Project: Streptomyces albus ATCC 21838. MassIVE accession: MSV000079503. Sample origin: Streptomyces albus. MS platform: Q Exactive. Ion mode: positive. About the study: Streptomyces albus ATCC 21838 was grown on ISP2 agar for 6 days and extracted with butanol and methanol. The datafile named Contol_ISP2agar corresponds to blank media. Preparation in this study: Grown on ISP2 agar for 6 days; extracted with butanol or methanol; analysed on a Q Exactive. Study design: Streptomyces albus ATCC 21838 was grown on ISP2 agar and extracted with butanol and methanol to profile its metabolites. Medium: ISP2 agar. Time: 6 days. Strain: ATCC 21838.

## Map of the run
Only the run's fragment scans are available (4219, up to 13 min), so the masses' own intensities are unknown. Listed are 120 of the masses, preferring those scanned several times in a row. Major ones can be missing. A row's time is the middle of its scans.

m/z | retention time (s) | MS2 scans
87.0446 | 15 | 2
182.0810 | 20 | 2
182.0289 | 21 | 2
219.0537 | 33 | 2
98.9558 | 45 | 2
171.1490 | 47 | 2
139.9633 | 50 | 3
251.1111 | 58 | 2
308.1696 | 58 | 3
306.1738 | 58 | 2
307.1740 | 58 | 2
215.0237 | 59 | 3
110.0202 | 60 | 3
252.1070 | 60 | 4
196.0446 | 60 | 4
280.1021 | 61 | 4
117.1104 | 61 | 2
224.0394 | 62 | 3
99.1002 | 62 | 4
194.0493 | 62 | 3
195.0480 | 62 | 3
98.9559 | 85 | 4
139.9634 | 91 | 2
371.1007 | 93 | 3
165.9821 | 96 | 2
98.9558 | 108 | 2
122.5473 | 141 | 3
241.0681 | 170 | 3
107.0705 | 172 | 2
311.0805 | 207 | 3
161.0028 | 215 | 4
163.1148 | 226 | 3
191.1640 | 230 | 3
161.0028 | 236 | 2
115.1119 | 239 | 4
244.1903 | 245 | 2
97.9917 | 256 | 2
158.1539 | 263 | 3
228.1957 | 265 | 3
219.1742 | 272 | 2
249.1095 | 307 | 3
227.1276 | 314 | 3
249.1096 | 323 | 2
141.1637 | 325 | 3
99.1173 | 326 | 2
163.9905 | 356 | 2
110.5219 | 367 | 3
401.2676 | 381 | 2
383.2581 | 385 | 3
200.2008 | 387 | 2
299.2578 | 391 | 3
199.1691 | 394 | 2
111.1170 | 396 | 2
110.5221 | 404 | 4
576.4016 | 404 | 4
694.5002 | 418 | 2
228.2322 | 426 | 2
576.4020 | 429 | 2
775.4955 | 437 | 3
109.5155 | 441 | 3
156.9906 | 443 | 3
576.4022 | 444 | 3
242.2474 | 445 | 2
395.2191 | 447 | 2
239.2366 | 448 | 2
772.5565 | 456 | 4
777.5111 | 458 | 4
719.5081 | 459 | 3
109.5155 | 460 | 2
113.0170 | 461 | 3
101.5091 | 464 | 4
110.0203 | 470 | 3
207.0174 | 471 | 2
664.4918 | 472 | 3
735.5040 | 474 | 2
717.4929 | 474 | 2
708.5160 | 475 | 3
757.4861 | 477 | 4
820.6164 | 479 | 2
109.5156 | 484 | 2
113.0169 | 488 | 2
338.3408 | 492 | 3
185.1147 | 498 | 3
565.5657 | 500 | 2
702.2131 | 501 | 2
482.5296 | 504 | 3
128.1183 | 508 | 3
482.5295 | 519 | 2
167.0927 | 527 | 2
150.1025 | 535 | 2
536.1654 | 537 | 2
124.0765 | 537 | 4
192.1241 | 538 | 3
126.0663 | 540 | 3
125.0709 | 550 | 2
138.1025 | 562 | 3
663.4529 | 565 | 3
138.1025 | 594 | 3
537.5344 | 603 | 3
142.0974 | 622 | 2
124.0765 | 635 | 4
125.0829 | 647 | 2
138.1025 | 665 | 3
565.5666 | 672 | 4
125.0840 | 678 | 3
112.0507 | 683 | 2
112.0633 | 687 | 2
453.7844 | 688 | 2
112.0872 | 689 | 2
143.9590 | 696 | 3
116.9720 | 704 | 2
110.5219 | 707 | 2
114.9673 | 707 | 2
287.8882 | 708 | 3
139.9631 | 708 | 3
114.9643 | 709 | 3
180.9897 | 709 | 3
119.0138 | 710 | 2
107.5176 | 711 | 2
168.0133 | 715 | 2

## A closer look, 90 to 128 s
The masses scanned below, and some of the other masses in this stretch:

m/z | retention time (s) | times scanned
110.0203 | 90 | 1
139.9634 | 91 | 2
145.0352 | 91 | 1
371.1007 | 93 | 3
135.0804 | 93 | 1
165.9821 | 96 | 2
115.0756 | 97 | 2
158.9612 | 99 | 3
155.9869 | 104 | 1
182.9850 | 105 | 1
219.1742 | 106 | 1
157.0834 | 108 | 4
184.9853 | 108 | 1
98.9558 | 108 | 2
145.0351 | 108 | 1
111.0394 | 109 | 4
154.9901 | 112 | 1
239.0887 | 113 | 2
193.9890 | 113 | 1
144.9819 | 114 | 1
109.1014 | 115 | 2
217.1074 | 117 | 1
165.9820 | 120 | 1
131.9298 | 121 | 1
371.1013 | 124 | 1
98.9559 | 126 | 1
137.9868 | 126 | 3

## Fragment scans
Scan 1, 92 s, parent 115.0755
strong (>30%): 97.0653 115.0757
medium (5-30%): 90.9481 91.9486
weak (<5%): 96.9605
Ion C6H11O2+, likely [M+H]+ of C6H10O2; structure open. Estimated probability 0.95.
Peak assignments: m/z 115.0757 precursor | m/z 97.0653 C6H9O+
Chance of each structure for C6H10O2 [M+H]+: 2-Hexenoic acid, CCCC=CC(=O)O, p=0.13 | Hexane-2,5-dione, CC(=O)CCC(C)=O, p=0.07 | 4-Methyl-2-pentenoic acid, CC(C)C=CC(=O)O, p=0.04 | 5-Hexanolide, CC1CCCC(=O)O1, p=0.04 | Cyclopentanecarboxylic acid, O=C(O)C1CCCC1, p=0.03 | not listed, p=0.69

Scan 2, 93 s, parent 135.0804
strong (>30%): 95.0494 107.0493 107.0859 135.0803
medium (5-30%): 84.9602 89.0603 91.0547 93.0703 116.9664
The ion is C9H11O+. Estimated probability 1.00. Likely class: Phenol ethers.
Peak assignments: m/z 135.0803 precursor | m/z 107.0859 C8H11+ | m/z 107.0493 C7H7O+ | m/z 95.0494 C6H7O+ | m/z 93.0703 C7H9+ | m/z 91.0547 C7H7+

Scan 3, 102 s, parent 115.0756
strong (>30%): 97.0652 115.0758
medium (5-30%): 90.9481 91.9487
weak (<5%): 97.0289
Ion C6H11O2+, likely [M+H]+ of C6H10O2; structure open. Estimated probability 0.95.
Peak assignments: m/z 115.0758 precursor | m/z 97.0652 C6H9O+
Chance of each structure for C6H10O2 [M+H]+: 2-Hexenoic acid, CCCC=CC(=O)O, p=0.13 | Hexane-2,5-dione, CC(=O)CCC(C)=O, p=0.07 | 4-Methyl-2-pentenoic acid, CC(C)C=CC(=O)O, p=0.04 | 5-Hexanolide, CC1CCCC(=O)O1, p=0.04 | Cyclopentanecarboxylic acid, O=C(O)C1CCCC1, p=0.03 | not listed, p=0.69

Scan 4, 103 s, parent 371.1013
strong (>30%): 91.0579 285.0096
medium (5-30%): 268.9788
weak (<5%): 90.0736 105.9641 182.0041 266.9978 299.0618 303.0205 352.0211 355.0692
Likely siloxane background ion. Estimated probability 0.95.

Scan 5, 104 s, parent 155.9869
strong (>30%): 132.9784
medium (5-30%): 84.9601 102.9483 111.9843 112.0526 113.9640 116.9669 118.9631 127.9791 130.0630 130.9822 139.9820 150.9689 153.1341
Likely inorganic or metal-containing ion. Estimated probability 0.65.

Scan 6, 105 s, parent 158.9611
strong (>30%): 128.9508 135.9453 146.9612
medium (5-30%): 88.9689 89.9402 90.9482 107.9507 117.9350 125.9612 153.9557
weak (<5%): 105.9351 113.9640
Likely inorganic or metal-containing ion. Estimated probability 0.80.

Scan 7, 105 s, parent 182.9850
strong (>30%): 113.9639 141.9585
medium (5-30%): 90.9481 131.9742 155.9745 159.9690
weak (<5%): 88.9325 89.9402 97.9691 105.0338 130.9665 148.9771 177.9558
Likely inorganic or metal-containing ion. Estimated probability 0.80.

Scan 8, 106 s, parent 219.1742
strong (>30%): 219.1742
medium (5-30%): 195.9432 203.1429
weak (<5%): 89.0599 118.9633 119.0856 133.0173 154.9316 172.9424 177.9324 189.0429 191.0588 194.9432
Best ion formula, uncertain: C15H23O+.

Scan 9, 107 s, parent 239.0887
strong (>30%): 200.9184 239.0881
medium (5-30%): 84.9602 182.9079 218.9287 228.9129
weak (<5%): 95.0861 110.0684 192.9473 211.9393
Likely inorganic or metal-containing ion. Estimated probability 0.80.

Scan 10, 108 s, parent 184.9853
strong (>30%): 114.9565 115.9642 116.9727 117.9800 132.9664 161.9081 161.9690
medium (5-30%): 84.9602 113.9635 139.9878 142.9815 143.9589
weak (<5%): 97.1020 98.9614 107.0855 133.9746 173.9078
Likely inorganic or metal-containing ion. Estimated probability 0.80.

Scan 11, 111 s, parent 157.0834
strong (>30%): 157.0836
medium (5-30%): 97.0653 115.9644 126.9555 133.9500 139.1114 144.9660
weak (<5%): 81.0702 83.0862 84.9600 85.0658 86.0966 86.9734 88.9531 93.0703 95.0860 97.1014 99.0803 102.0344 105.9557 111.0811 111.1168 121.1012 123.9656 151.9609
Formula: undetermined. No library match.

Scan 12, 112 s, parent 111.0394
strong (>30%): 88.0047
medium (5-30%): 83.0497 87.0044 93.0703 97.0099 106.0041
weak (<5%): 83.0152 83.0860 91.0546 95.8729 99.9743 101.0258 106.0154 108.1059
Formula: undetermined. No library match.

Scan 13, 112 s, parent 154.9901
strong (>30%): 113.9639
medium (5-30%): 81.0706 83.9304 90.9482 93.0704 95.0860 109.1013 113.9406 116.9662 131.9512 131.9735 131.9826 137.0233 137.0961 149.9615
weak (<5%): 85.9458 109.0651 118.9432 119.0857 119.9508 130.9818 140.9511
Likely inorganic or metal-containing ion. Estimated probability 0.80.

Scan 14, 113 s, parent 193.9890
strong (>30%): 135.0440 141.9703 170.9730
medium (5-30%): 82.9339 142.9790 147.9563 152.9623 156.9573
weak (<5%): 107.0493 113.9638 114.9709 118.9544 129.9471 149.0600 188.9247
Likely inorganic or metal-containing ion. Estimated probability 0.80.

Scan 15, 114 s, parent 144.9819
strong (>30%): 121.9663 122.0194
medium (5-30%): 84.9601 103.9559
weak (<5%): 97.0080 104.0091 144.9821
Likely inorganic or metal-containing ion. Estimated probability 0.80.

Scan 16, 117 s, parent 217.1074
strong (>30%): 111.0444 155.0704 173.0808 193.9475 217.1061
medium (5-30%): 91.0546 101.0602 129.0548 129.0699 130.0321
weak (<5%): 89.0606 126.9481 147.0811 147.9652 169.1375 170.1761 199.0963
Best ion formula, uncertain: C10H17O5+. This spectrum alone may not be enough to confirm it. Estimated probability 0.66.
Peak assignments: m/z 217.1061 precursor | m/z 199.0963 C10H15O4+ | m/z 173.0808 C8H13O4+ | m/z 155.0704 C8H11O3+ | m/z 129.0548 C6H9O3+ | m/z 111.0444 C6H7O2+ | m/z 101.0602 C5H9O2+ | m/z 91.0546 C7H7+ | m/z 89.0606 C4H9O2+
Chance of each structure: bis(2-hydroxyethyl) hexanedioate, O=C(CCCCC(=O)OCCO)OCCO as [M+H-H2O]+, p=0.09 | Lactone G (AA-DEG), O=C1CCCCC(=O)OCCOCCO1 as [M+H]+, p=0.09 | 6-[2-(2-hydroxyethoxy)ethoxy]-6-oxohexanoic acid, O=C(O)CCCCC(=O)OCCOCCO as [M+H-H2O]+, p=0.06 | not listed, p=0.76

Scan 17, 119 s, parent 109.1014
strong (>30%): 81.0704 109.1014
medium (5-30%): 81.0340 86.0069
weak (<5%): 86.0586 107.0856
Best ion formula, uncertain: C8H13+. Estimated probability 0.61.
Peak assignments: m/z 109.1014 precursor | m/z 81.0704 C6H9+

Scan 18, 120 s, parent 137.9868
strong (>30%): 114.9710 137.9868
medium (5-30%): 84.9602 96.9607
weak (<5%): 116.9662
Likely inorganic or metal-containing ion. Estimated probability 0.80.

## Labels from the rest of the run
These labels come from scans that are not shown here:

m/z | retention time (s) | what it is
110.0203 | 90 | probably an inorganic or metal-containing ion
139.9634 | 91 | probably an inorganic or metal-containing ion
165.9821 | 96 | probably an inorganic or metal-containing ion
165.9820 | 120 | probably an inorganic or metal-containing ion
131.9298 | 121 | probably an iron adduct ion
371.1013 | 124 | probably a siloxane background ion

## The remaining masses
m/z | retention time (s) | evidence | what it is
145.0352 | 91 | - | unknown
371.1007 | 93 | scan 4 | probably a siloxane background ion
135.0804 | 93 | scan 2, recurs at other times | C9H11O+ (perhaps background, or a peak's tail)
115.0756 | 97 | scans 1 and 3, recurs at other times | probably C6H10O2 [M+H]+ (perhaps background, or a peak's tail)
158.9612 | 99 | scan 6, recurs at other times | probably an inorganic or metal-containing ion (perhaps background, or a peak's tail)
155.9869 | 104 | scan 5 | probably an inorganic or metal-containing ion
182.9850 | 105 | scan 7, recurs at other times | probably an inorganic or metal-containing ion (perhaps background, or a peak's tail)
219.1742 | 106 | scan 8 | tentatively C15H23O+
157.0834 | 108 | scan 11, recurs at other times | unknown (perhaps background, or a peak's tail)
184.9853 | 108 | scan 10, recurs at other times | probably an inorganic or metal-containing ion (perhaps background, or a peak's tail)
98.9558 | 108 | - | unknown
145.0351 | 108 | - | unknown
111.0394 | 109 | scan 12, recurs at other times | unknown (perhaps background, or a peak's tail)
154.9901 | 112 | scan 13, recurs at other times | probably an inorganic or metal-containing ion (perhaps background, or a peak's tail)
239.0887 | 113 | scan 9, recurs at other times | probably an inorganic or metal-containing ion (perhaps background, or a peak's tail)
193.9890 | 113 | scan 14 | probably an inorganic or metal-containing ion
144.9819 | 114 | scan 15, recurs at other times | probably an inorganic or metal-containing ion (perhaps background, or a peak's tail)
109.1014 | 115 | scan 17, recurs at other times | tentatively C8H13+ (perhaps background, or a peak's tail)
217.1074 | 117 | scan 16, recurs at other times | tentatively C10H17O5+ (perhaps background, or a peak's tail)
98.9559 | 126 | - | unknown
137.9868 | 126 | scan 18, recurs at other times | probably an inorganic or metal-containing ion (perhaps background, or a peak's tail)